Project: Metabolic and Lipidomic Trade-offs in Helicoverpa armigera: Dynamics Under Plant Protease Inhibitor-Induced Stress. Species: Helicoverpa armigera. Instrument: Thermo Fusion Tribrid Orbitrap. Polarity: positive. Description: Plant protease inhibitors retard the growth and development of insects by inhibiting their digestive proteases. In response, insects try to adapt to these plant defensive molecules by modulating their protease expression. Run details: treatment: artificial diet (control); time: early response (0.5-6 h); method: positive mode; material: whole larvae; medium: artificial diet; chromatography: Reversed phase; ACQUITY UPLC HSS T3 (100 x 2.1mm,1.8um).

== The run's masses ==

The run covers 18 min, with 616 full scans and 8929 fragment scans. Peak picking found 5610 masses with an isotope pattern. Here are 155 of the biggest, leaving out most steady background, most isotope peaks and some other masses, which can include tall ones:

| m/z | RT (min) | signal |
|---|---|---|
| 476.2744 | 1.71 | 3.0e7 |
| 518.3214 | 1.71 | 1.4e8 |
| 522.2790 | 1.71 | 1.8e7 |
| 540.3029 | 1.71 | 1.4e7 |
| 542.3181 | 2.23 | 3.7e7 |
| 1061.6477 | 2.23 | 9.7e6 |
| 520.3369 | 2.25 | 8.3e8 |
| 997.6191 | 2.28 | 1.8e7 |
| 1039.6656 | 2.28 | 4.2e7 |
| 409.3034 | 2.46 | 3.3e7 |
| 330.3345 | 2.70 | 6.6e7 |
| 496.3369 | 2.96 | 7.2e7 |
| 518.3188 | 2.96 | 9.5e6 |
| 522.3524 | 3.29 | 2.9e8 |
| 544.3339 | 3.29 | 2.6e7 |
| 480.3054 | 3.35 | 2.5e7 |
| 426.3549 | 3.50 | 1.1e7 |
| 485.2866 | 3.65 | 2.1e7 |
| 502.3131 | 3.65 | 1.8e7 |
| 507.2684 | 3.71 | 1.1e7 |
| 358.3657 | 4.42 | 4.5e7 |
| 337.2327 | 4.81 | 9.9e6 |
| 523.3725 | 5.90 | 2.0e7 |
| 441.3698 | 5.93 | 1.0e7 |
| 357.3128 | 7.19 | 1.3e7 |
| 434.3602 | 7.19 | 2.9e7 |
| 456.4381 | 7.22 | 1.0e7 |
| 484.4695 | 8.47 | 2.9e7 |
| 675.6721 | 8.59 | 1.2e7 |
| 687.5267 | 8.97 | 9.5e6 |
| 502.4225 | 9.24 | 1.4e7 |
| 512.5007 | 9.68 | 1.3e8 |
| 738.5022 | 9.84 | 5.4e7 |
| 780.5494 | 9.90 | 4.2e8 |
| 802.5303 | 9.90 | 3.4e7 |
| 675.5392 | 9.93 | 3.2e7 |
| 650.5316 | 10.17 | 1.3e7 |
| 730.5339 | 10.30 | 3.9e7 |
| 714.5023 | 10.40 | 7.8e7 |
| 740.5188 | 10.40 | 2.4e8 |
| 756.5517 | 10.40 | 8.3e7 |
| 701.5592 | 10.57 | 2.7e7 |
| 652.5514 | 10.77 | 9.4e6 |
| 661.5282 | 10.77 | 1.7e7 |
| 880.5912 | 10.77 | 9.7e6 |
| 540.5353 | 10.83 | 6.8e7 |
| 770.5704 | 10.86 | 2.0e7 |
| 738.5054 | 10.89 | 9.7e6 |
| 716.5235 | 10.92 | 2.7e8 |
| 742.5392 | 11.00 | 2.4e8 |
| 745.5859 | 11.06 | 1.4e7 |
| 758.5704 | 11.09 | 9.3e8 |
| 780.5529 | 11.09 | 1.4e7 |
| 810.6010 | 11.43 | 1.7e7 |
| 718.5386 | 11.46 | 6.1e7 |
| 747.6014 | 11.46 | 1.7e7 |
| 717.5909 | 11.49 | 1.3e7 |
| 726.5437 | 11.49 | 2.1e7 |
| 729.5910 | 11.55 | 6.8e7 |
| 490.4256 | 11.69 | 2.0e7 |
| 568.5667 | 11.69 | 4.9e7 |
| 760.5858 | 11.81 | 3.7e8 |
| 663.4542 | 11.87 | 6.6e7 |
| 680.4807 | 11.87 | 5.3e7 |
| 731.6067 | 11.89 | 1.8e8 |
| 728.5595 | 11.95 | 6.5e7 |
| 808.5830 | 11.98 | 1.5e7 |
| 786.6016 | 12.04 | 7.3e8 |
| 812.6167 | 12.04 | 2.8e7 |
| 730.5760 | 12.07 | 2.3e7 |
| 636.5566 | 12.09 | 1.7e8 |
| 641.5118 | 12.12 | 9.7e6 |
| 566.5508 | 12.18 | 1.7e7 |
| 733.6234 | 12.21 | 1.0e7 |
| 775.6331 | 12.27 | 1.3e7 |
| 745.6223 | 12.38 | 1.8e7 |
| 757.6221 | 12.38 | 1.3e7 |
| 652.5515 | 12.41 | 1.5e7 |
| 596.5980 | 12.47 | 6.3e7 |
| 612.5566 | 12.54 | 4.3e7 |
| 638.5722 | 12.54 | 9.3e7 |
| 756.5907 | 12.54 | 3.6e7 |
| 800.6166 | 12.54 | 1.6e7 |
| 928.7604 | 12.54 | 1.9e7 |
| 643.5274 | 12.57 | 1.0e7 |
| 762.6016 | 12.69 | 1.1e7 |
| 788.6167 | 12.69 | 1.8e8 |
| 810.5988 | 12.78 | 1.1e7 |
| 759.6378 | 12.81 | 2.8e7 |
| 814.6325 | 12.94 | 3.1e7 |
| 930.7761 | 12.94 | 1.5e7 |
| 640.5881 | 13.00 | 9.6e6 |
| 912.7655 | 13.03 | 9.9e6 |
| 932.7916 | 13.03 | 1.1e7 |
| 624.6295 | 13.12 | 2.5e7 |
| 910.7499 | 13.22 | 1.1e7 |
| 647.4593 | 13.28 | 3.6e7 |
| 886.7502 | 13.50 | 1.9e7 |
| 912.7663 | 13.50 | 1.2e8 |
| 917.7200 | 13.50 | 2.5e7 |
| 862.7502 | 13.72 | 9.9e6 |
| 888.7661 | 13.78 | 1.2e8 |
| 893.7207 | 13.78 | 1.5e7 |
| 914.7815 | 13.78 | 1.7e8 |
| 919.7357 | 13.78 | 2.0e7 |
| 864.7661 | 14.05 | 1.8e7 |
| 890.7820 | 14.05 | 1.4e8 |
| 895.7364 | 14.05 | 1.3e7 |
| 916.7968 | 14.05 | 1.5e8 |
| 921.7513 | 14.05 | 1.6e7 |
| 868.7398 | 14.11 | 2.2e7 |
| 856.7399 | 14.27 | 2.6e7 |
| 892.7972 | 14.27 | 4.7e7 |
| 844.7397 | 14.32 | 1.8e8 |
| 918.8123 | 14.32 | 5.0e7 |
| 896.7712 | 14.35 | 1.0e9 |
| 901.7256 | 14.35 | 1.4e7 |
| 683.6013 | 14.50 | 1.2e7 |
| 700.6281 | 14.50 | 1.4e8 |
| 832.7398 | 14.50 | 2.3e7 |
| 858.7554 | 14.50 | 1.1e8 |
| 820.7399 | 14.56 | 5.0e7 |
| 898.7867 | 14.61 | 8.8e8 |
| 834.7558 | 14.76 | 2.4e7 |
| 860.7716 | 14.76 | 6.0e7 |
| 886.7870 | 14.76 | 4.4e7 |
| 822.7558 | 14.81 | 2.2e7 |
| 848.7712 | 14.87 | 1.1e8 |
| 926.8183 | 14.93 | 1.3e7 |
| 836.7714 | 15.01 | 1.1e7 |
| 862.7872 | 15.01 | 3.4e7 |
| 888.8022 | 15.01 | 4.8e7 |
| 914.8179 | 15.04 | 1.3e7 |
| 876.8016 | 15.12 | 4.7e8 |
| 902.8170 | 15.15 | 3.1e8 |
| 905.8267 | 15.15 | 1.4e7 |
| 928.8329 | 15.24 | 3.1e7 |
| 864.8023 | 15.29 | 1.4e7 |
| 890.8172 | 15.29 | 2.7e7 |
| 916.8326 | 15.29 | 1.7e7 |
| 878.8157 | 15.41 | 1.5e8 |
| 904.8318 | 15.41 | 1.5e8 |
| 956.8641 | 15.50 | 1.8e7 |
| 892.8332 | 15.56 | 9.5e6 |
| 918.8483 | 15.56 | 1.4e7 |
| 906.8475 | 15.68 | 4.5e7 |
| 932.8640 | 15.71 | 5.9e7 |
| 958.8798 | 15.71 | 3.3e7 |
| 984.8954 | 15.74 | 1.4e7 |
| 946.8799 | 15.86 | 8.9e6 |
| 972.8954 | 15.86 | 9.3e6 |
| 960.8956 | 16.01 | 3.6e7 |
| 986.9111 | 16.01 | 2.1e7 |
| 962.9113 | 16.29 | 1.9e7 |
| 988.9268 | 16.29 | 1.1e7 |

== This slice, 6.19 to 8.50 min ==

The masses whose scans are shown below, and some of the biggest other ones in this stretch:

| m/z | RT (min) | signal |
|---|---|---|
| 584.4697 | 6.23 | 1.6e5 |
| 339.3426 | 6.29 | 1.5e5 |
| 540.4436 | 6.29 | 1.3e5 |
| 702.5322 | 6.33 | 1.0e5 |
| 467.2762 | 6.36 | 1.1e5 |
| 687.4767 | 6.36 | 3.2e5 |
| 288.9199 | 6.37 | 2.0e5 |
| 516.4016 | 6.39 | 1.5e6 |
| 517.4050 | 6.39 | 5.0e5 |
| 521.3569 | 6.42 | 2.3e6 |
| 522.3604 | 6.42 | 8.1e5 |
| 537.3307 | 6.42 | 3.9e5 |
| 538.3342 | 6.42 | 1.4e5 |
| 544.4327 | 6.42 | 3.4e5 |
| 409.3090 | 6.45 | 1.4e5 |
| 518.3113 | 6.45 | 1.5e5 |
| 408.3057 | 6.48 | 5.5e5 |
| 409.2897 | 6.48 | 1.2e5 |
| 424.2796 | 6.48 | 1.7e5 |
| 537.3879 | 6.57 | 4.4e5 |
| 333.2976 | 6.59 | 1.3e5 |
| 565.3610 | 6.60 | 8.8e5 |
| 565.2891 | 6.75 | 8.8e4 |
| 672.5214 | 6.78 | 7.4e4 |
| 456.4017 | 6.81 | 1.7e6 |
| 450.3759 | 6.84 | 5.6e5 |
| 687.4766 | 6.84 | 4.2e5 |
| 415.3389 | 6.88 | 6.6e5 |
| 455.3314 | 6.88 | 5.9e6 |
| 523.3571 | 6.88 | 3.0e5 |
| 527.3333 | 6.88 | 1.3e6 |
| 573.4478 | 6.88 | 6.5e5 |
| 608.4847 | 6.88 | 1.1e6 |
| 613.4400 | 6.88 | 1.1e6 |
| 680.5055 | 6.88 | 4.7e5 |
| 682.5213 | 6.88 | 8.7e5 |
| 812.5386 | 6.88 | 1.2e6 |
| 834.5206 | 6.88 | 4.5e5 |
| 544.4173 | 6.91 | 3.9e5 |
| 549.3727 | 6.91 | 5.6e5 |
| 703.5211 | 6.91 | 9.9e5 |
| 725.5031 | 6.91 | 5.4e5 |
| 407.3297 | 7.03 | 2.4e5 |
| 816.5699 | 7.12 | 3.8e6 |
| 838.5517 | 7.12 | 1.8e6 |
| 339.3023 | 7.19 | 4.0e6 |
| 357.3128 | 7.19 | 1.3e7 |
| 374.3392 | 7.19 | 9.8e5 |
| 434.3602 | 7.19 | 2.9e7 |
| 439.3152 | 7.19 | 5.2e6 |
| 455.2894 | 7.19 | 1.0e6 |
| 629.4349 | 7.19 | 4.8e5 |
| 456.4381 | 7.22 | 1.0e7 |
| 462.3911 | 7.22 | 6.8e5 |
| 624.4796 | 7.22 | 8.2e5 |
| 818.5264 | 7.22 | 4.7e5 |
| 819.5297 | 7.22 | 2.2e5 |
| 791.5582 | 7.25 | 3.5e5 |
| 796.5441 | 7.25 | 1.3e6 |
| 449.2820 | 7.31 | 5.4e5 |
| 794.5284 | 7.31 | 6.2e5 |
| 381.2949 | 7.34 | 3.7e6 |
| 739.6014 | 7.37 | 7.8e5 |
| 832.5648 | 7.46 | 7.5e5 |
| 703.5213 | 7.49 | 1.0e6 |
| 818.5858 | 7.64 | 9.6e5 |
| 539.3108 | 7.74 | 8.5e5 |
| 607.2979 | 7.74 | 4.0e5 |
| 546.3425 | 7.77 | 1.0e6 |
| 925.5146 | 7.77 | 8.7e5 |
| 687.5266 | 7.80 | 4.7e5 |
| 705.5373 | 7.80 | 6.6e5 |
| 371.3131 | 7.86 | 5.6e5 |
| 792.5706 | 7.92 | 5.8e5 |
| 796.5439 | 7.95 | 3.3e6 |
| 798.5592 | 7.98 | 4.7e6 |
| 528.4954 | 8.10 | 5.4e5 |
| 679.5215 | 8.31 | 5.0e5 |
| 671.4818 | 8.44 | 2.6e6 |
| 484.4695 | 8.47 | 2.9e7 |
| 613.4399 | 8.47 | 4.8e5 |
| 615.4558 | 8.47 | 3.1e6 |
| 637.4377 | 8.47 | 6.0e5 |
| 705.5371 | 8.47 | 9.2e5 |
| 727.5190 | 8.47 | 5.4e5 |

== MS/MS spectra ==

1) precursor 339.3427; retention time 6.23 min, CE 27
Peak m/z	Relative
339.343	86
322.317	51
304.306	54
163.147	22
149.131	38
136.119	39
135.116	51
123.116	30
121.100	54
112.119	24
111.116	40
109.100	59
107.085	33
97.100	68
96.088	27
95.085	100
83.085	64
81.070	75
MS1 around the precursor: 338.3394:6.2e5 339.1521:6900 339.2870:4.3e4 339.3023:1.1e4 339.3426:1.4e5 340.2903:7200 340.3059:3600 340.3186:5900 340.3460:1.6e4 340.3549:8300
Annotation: Neutral losses: H2O + NH3 to 304.306. By mass alone: 123.116 C9H15+, 111.116 C8H15+, 109.100 C8H13+, 107.085 C8H11+, 97.100 C7H13+, 95.085 C7H11+, 83.085 C6H11+, 81.070 C6H9+.

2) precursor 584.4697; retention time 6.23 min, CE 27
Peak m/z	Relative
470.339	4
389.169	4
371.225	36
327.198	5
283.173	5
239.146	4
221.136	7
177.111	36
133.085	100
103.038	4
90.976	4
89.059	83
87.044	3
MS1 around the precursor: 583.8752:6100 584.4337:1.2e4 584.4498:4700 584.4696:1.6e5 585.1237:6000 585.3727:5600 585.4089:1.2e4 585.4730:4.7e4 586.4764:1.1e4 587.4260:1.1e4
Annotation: [M+NH4]+ of C30H62O9; a weak lead is CCCCCCCCCCCCCCOCCOCCOCCOCCOCCOCCOCCOCCO or something close to it. Confidence 0.59. Likely class: Organooxygen compounds.
Peak assignments: m/z 89.059 C4H9O2+; m/z 133.085 C6H13O3+; m/z 177.111 C8H17O4+; m/z 221.136 C10H21O5+; m/z 239.146 C10H23O6+; m/z 283.173 C12H27O7+; m/z 327.198 C14H31O8+; m/z 371.225 C16H35O9+

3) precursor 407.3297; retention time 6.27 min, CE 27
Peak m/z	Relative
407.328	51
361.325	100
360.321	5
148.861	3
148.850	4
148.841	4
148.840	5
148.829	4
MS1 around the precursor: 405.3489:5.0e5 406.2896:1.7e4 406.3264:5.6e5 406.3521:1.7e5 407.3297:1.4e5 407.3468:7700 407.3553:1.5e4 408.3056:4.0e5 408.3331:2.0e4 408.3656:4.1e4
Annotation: Ion formula probably C23H45NNaO3+. What was isolated is the M+1 isotope of that ion.

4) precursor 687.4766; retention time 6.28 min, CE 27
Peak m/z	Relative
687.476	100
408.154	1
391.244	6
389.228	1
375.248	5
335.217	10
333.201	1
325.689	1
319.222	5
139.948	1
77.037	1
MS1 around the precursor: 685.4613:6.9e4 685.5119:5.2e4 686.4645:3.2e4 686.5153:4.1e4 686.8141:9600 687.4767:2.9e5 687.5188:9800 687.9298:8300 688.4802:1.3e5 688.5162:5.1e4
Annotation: Ion formula probably C39H68NaO8+. Confidence 0.53.
Peak assignments: m/z 333.201 C18H30NaO4+; m/z 335.217 C18H32NaO4+; m/z 687.476 precursor

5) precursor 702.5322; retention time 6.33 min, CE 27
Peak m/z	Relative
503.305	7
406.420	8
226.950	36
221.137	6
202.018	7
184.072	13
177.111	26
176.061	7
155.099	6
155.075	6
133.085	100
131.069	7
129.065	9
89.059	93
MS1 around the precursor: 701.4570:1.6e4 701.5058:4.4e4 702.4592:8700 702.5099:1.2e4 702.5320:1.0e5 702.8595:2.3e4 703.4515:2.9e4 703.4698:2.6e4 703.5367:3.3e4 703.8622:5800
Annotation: [M+NH4]+ of C35H72O12; a weak lead is CCCCCCCCCCCCCOCCOCCOCCOCCOCCOCCOCCOCCOCCOCCOCCO or something close to it. Confidence 0.51. Likely class: Organooxygen compounds.
Candidates for C35H72O12 [M+NH4]+, with the chance of each: CCCCCCCCCCCCCOCCOCCOCCOCCOCCOCCOCCOCCOCCOCCOCCO (0.46); not listed (0.54)
Peak assignments: m/z 89.059 C4H9O2+; m/z 131.069 C6H11O3+; m/z 133.085 C6H13O3+; m/z 177.111 C8H17O4+; m/z 202.018 C3H8NO9+; m/z 221.137 C10H21O5+; m/z 503.305 C22H47O12+ (C13H29N lost)

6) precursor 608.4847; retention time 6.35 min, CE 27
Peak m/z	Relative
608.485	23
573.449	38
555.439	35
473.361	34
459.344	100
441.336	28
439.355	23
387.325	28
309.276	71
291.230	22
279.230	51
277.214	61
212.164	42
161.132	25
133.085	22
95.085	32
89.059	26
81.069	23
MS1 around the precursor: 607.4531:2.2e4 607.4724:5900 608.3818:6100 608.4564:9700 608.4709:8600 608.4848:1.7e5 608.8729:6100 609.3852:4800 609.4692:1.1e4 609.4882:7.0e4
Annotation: Ion formula probably C36H66NO6+. This ion alone may not settle the call. Confidence 0.84.
Peak assignments: m/z 81.069 C6H9+; m/z 95.085 C7H11+; m/z 161.132 C12H17+; m/z 212.164 C12H22NO2+; m/z 277.214 C18H29O2+; m/z 279.230 C18H31O2+; m/z 291.230 C19H31O2+; m/z 309.276 C20H37O2+; m/z 387.325 C26H43O2+; m/z 555.439 C36H59O4+ (2 H2O + NH3 lost); m/z 573.449 C36H61O5+ (H2O + NH3 lost); m/z 608.485 precursor

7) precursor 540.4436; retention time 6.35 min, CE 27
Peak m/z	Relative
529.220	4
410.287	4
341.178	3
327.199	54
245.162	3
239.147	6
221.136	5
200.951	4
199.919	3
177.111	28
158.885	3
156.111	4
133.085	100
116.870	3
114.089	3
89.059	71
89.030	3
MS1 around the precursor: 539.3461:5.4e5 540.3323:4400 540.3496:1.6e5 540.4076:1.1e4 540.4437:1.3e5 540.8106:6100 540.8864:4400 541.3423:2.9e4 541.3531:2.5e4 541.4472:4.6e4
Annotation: [M+NH4]+ of C28H58O8; a weak lead is CCCCCCCCCCCCCCOCCOCCOCCOCCOCCOCCOCCO or something close to it. Confidence 0.59. Likely class: Organooxygen compounds. The spectrum may be mixed.
Peak assignments: m/z 239.147 C10H23O6+; m/z 327.199 C14H31O8+

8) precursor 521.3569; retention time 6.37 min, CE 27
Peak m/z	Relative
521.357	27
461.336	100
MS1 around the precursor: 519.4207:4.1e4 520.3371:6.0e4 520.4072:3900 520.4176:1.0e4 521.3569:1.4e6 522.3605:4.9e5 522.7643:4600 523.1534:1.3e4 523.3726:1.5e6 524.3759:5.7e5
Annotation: Ion formula probably C32H50NaO4+. Confidence 0.64.
Peak assignments: m/z 461.336 C30H46NaO2+ (C2H4O2 lost); m/z 521.357 precursor

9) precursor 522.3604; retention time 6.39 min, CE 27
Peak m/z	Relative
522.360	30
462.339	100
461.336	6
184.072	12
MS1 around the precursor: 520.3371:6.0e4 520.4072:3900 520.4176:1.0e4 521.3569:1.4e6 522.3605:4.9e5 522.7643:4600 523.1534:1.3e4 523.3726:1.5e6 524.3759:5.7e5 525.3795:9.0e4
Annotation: Composition C26H53NO7P+; not identified further. A better scan would help confirm this.

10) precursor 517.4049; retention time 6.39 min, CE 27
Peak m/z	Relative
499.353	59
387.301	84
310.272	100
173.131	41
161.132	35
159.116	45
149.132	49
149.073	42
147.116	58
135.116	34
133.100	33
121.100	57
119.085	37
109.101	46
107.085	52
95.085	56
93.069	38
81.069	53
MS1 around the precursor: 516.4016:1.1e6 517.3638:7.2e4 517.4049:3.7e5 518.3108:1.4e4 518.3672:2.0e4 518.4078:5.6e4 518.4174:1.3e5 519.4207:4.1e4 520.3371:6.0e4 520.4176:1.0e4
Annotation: By mass alone: 161.132 C12H17+, 149.132 C11H17+, 147.116 C11H15+, 135.116 C10H15+, 133.100 C10H13+, 121.100 C9H13+, 119.085 C9H11+, 109.101 C8H13+, 107.085 C8H11+, 95.085 C7H11+, 93.069 C7H9+, 81.069 C6H9+.

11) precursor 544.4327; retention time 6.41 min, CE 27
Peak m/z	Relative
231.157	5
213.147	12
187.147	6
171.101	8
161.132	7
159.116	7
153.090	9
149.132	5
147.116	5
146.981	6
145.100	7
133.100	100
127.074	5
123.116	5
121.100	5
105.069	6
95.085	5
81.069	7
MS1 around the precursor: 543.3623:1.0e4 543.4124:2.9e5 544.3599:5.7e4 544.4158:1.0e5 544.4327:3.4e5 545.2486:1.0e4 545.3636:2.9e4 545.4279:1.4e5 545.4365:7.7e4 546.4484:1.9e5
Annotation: Ion formula probably C34H58NO4+. A better scan would help confirm this. Confidence 0.69.
Candidates for C34H54O4 [M+NH4]+, with the chance of each: Betulin diacetate, C=C(C)C1CCC2(COC(C)=O)CCC3(C)C(CCC4C5(C)CCC(OC(C)=O)C(C)(C)C5CCC43C)C12 (0.20); C=C(C)C1CCC2(C)CCC3(C)C(CCC4C5(C)CCC(OC(C)=O)C(C)(COC(C)=O)C5CCC43C)C12 (0.03); not listed (0.77)
Peak assignments: m/z 81.069 C6H9+; m/z 95.085 C7H11+; m/z 105.069 C8H9+; m/z 121.100 C9H13+; m/z 123.116 C9H15+; m/z 127.074 C7H11O2+; m/z 133.100 C10H13+; m/z 145.100 C11H13+; m/z 147.116 C11H15+; m/z 149.132 C11H17+; m/z 153.090 C9H13O2+; m/z 159.116 C12H15+; m/z 161.132 C12H17+; m/z 171.101 C9H15O3+; m/z 187.147 C14H19+; m/z 213.147 C12H21O3+; m/z 231.157 C12H23O4+

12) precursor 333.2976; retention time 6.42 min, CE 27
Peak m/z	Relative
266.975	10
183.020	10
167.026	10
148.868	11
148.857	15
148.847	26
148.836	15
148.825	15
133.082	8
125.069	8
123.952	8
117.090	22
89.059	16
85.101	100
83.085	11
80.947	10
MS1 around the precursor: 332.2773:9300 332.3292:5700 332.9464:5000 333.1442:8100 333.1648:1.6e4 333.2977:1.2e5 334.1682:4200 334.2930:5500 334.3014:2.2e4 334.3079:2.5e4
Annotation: Ion formula probably C19H41O4+. Confidence 0.69.
Candidates for C19H40O4 [M+H]+, with the chance of each: 2-[2-(2-tridecoxyethoxy)ethoxy]ethanol, CCCCCCCCCCCCCOCCOCCOCCO (0.09); 1-[1-(1-decoxypropan-2-yloxy)propan-2-yloxy]propan-2-ol, CCCCCCCCCCOCC(C)OCC(C)OCC(C)O (0.09); not listed (0.82)
Peak assignments: m/z 83.085 C6H11+; m/z 85.101 C6H13+; m/z 117.090 C6H13O2+

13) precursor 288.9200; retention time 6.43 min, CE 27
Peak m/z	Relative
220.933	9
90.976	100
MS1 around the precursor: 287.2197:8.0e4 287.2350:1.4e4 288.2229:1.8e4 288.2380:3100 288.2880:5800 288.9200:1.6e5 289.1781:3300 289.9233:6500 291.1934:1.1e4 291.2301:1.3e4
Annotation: Likely inorganic or metal-containing ion. Confidence 0.65.

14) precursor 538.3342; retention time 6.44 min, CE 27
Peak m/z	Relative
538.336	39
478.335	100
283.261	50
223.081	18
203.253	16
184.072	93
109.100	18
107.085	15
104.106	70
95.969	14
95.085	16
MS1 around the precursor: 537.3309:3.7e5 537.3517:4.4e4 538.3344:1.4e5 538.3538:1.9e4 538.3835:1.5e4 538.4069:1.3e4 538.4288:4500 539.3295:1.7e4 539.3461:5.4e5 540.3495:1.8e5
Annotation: By mass alone: 107.085 C8H11+, 104.106 C5H14NO+, 95.085 C7H11+. Formula candidates: C29H48NO8+ 0.14.

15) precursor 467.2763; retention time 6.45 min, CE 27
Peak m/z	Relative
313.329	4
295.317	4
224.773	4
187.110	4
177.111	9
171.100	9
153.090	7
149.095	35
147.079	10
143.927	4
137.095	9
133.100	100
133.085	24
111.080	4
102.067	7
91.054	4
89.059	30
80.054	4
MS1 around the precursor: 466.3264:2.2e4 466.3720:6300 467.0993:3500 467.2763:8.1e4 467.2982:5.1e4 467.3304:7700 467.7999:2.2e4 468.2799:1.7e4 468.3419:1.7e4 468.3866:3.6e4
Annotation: Ion formula probably C29H39O5+. Confidence 0.68. Likely class: Benzene and substituted derivatives. The spectrum may be mixed.
Peak assignments: m/z 133.100 C10H13+; m/z 137.095 C9H13O+; m/z 147.079 C10H11O+; m/z 149.095 C10H13O+; m/z 153.090 C9H13O2+; m/z 171.100 C9H15O3+; m/z 187.110 C13H15O+

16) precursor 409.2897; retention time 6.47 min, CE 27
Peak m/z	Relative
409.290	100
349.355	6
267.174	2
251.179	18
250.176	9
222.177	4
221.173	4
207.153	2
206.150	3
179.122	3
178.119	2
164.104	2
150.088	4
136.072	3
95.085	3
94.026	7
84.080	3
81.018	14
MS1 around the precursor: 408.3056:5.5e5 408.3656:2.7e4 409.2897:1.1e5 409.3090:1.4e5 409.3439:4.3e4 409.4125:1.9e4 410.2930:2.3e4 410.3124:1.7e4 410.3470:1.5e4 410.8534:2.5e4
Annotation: By mass alone: 95.085 C7H11+, 84.080 C5H10N+. The spectrum may be mixed.

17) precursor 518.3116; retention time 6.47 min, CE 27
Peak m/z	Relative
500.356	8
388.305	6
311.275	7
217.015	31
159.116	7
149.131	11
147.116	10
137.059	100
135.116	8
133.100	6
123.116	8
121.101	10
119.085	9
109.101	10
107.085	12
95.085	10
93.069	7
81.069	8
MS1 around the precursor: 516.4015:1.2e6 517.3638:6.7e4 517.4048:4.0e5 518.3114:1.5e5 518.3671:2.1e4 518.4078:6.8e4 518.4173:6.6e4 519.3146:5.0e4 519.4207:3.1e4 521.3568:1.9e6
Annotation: Ion formula probably C26H48NO7S+. Confidence 0.69. The spectrum may be mixed.
Peak assignments: m/z 81.069 C6H9+; m/z 93.069 C7H9+; m/z 95.085 C7H11+; m/z 107.085 C8H11+; m/z 109.101 C8H13+; m/z 119.085 C9H11+; m/z 121.101 C9H13+; m/z 123.116 C9H15+; m/z 133.100 C10H13+; m/z 135.116 C10H15+; m/z 137.059 C8H9O2+; m/z 147.116 C11H15+; m/z 149.131 C11H17+; m/z 159.116 C12H15+; m/z 217.015 C8H9O5S+; m/z 311.275 C20H39S+; m/z 388.305 C21H42NO5+ (C5H6O2S lost)

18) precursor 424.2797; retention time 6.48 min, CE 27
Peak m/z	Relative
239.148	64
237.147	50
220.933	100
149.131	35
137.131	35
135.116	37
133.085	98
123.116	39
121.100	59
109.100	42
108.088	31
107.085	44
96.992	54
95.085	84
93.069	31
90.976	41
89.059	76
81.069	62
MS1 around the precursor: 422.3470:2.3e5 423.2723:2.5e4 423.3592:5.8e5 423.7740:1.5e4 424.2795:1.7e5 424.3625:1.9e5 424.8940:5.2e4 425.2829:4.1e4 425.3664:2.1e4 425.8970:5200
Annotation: By mass alone: 121.100 C9H13+, 95.085 C7H11+, 93.069 C7H9+, 89.059 C4H9O2+, 81.069 C6H9+. The spectrum may be mixed.

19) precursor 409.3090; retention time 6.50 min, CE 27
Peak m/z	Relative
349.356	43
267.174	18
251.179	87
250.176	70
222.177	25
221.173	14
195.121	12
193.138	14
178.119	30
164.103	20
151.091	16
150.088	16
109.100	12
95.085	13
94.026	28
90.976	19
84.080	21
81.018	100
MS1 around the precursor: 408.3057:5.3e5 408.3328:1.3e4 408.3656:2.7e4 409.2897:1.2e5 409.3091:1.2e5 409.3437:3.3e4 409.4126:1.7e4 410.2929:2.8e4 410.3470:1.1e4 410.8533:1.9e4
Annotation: By mass alone: 109.100 C8H13+, 95.085 C7H11+, 84.080 C5H10N+. The spectrum may be mixed.

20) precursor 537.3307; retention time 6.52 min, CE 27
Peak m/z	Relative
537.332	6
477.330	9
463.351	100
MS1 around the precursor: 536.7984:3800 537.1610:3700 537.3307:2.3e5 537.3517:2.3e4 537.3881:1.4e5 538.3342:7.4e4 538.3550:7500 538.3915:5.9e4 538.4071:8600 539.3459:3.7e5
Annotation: Comes out with scan 8, and together they fit one molecule, C32H50O4, as [M+Na]+ there and [M+K]+ here. That would make the ion C32H50KO4+.
Peak assignments: m/z 463.351 C32H47O2+; m/z 537.332 precursor

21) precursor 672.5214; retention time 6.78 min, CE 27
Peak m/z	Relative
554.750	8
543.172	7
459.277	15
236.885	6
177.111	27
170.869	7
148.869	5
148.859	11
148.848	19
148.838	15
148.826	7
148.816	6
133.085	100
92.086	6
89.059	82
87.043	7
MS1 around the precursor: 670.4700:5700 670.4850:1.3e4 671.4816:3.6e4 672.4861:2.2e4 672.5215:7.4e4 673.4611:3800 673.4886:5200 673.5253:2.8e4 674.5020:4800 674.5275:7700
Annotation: By mass alone: 89.059 C4H9O2+, 87.043 C4H7O2+.

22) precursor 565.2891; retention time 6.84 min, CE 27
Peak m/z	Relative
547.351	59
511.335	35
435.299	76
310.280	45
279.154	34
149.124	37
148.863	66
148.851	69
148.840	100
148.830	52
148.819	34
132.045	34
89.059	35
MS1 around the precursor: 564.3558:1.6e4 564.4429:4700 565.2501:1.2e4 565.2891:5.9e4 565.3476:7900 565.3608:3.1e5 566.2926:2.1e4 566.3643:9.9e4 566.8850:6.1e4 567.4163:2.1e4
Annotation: Ion formula probably C32H46KO6+. This ion alone may not settle the call. The spectrum may be mixed.

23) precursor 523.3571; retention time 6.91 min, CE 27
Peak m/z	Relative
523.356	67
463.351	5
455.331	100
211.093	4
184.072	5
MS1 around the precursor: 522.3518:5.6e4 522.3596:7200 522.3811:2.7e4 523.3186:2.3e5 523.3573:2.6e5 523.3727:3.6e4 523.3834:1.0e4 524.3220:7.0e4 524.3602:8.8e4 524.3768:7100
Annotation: Ion formula probably C26H53NO7P+. What was isolated is the M+1 isotope of that ion. The spectrum may be mixed.

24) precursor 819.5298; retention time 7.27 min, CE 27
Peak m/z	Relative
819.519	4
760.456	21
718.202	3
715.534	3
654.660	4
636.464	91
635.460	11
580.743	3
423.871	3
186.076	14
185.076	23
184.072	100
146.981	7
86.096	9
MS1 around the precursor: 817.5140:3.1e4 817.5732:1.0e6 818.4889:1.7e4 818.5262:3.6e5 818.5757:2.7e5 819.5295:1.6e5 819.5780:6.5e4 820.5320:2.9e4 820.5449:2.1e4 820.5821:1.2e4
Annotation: Ion formula probably C44H78NNaO9P+. What was isolated is the M+1 isotope of that ion. Confidence 0.78.

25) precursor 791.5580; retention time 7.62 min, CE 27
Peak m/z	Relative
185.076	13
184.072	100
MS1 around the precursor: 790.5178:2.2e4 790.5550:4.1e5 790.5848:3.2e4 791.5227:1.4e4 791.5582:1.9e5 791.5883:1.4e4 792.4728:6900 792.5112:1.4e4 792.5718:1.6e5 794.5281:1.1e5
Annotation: A weak lead: PC 34:2;O2, C42H80NO10P, [M+H]+. What was isolated is the M+1 isotope of that ion. Confidence 0.65.

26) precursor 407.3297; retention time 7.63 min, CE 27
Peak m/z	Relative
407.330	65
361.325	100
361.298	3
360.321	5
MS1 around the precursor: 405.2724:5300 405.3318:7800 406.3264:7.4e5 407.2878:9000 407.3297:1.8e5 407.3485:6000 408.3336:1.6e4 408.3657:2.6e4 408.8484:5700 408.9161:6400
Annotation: Ion formula probably C23H45NNaO3+. What was isolated is the M+1 isotope of that ion.

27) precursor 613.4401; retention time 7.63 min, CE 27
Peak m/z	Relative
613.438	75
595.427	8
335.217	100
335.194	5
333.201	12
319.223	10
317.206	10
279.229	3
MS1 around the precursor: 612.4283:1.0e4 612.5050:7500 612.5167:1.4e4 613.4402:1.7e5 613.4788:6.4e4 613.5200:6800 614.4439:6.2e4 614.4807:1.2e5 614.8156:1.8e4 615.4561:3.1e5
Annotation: This mass peaks at the same time as that of scan 6, and the two masses fit one molecule, C36H62O6, as [M+NH4]+ there and [M+Na]+ here. So this ion is probably C36H62NaO6+.
Peak assignments: m/z 317.206 C18H30NaO3+; m/z 595.427 C36H60NaO5+ (H2O lost); m/z 613.438 precursor

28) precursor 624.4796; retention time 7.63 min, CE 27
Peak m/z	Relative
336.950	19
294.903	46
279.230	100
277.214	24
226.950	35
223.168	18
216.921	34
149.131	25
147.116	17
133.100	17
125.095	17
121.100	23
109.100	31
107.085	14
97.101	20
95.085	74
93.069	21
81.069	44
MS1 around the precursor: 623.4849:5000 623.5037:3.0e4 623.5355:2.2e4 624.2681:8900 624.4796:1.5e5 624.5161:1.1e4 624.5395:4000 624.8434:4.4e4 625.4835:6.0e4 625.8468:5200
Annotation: Ion formula probably C36H66NO7+. Confidence 0.69.
Candidates for C36H62O7 [M+NH4]+, with the chance of each: CCCCCC1OC1CC=CCCCCCCCC(=O)OOOC(=O)CCCCCCCC=CCC1OC1CCCCC (in silico) (0.12); not listed (0.88)
Peak assignments: m/z 81.069 C6H9+; m/z 93.069 C7H9+; m/z 95.085 C7H11+; m/z 97.101 C7H13+; m/z 107.085 C8H11+; m/z 109.100 C8H13+; m/z 121.100 C9H13+; m/z 125.095 C8H13O+; m/z 133.100 C10H13+; m/z 147.116 C11H15+; m/z 149.131 C11H17+; m/z 223.168 C14H23O2+; m/z 277.214 C18H29O2+; m/z 279.230 C18H31O2+

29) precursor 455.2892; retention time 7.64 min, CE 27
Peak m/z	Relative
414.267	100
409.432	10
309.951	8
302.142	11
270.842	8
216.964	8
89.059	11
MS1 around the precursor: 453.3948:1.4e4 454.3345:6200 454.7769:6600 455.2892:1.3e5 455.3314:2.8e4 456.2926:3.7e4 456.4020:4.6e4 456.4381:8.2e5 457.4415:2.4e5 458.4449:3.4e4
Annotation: Composition C27H44KO3+; not identified further. This ion alone may not settle the call.

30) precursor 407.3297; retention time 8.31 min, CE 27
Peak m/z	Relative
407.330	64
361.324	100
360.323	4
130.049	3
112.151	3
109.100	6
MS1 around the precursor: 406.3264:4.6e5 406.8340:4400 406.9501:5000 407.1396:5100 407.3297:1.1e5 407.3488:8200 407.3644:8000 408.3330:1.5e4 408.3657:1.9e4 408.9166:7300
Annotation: Ion formula probably C23H45NNaO3+. What was isolated is the M+1 isotope of that ion.

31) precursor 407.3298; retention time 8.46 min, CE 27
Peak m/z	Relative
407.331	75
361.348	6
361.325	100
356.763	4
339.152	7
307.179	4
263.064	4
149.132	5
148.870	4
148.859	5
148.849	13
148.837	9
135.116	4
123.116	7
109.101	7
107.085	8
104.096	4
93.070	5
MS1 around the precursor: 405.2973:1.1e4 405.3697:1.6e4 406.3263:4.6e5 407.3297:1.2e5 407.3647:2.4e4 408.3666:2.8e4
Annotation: Ion formula probably C23H45NNaO3+. What was isolated is the M+1 isotope of that ion.

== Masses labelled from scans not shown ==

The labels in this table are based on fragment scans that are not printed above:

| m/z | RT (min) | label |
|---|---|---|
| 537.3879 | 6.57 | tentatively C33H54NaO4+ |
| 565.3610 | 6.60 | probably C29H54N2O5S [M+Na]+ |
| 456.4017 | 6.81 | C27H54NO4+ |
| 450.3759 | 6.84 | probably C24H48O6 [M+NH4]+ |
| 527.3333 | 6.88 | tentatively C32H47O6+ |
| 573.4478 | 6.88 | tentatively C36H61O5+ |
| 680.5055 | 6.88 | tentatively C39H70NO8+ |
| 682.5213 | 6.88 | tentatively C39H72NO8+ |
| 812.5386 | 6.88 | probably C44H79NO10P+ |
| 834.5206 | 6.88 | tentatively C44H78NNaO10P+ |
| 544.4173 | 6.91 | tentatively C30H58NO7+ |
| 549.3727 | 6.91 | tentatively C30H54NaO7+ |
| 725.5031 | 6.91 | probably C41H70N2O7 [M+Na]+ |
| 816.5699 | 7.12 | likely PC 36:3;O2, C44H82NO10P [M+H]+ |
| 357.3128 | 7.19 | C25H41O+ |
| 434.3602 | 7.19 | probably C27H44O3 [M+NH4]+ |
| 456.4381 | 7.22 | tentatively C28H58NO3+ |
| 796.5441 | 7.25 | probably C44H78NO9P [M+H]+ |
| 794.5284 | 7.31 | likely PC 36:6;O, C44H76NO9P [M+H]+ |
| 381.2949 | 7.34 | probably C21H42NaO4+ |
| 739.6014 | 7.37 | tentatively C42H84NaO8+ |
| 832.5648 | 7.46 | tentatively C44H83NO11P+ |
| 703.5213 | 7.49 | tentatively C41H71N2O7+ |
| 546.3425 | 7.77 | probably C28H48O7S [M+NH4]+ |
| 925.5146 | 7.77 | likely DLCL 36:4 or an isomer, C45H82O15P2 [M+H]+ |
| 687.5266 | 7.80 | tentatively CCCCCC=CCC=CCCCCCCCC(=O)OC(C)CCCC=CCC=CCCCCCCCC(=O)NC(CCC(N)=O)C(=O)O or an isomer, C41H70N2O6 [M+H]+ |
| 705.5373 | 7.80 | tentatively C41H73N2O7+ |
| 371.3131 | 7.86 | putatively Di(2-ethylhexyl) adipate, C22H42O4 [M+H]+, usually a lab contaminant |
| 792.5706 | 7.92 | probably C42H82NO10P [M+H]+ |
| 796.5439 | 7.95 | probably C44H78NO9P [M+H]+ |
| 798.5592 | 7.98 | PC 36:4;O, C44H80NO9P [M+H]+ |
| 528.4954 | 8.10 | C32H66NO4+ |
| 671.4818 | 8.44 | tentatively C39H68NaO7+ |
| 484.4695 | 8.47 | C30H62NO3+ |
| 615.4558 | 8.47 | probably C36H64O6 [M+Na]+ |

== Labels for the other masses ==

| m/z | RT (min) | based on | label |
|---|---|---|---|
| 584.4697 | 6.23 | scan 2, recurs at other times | tentatively CCCCCCCCCCCCCCOCCOCCOCCOCCOCCOCCOCCOCCO or an isomer, C30H62O9 [M+NH4]+, usually a lab contaminant (perhaps background, or a peak's tail) |
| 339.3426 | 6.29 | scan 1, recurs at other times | unassigned (perhaps background, or a peak's tail) |
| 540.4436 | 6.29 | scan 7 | tentatively CCCCCCCCCCCCCCOCCOCCOCCOCCOCCOCCOCCO or an isomer, C28H58O8 [M+NH4]+ (the spectrum may be mixed), usually a lab contaminant |
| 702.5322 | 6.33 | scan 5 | tentatively CCCCCCCCCCCCCOCCOCCOCCOCCOCCOCCOCCOCCOCCOCCOCCO or an isomer, C35H72O12 [M+NH4]+, usually a lab contaminant |
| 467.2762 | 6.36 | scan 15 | tentatively C29H39O5+ (the spectrum may be mixed) |
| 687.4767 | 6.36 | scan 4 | tentatively C39H68NaO8+ |
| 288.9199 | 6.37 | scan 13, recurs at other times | probably an inorganic or metal-containing ion (perhaps background, or a peak's tail) |
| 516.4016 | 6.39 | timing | probably [M+NH4]+ of the molecule that gives 537.3307 (C32H50O4) |
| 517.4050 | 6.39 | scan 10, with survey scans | probably an isotope peak of 516.4016 |
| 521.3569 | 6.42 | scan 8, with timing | probably [M+Na]+ of the molecule that gives 537.3307 (C32H50O4) |
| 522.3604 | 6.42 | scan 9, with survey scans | probably an isotope peak of 521.3569, and not the ion that its scan alone suggests |
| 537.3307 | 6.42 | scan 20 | probably C32H50O4 [M+K]+ |
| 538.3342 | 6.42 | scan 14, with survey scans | probably an isotope peak of 537.3307 |
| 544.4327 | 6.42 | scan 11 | tentatively C34H58NO4+ |
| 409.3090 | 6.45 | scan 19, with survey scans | probably an isotope peak of 408.3057 |
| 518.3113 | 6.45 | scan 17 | tentatively C26H48NO7S+ (the spectrum may be mixed) |
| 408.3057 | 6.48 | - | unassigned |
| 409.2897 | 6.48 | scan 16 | unassigned |
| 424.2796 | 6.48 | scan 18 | unassigned |
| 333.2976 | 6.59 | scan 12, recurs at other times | tentatively C19H41O4+ (perhaps background, or a peak's tail) |
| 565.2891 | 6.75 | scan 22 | tentatively C32H46KO6+ (the spectrum may be mixed) |
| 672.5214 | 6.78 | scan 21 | unassigned |
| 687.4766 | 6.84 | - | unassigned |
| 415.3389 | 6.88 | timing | probably [M+H-H2O]+ of the molecule that gives 450.3759 (C24H48O6) |
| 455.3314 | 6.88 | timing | probably [M+Na]+ of the molecule that gives 450.3759 (C24H48O6) |
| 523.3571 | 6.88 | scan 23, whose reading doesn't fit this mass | unassigned |
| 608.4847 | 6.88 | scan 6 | tentatively C36H66NO6+ |
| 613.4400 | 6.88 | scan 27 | probably C36H62O6 [M+Na]+ |
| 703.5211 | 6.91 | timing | probably [M+H]+ of the molecule that gives 725.5031 (C41H70N2O7) |
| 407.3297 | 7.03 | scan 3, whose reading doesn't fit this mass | unassigned |
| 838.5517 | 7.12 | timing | probably [M+Na]+ of the molecule that gives 816.5699 (likely PC 36:3;O2) |
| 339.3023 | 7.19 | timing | probably [M+H-H2O]+ of the molecule that gives 357.3128 (C25H40O) |
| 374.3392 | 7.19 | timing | probably [M+NH4]+ of the molecule that gives 357.3128 (C25H40O) |
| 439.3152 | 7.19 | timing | probably [M+Na]+ of the molecule that gives 434.3602 (C27H44O3) |
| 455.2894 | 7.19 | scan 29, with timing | probably [M+K]+ of the molecule that gives 434.3602 (C27H44O3) |
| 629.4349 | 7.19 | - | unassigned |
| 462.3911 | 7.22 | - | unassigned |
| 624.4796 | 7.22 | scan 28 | tentatively C36H66NO7+ |
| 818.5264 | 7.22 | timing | probably [M+Na]+ of the molecule that gives 796.5441 (C44H78NO9P) |
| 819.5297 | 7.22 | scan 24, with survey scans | probably an isotope peak of 818.5264 |
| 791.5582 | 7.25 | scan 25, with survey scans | probably an isotope peak of 790.5547 |
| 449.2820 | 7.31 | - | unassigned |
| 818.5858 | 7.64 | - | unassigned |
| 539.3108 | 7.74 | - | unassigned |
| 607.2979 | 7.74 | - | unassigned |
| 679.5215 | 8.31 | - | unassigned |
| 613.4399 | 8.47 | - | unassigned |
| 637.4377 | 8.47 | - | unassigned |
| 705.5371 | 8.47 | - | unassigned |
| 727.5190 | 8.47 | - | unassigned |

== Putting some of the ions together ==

- At 6.42 min, 3 masses probably come from one molecule, C32H50O4: 537.3307 [M+K]+, 521.3569 [M+Na]+ and 516.4016 [M+NH4]+.
- At 6.84 min, 3 masses probably come from one molecule, C24H48O6: 450.3759 [M+NH4]+, 455.3314 [M+Na]+ and 415.3389 [M+H-H2O]+.
- At 6.91 min, 2 masses probably come from one molecule, C41H70N2O7: 725.5031 [M+Na]+ and 703.5211 [M+H]+.
- At 7.12 min, 2 masses probably come from one molecule, likely PC 36:3;O2 (C44H82NO10P): 816.5699 [M+H]+ and 838.5517 [M+Na]+.
- At 7.19 min, 3 masses probably come from one molecule, C27H44O3: 434.3602 [M+NH4]+, 439.3152 [M+Na]+ and 455.2894 [M+K]+.
- At 7.19 min, 3 masses probably come from one molecule, C25H40O: 357.3128 [M+H]+, 374.3392 [M+NH4]+ and 339.3023 [M+H-H2O]+.
- At 7.25 min, 2 masses probably come from one molecule, C44H78NO9P: 796.5441 [M+H]+ and 818.5264 [M+Na]+.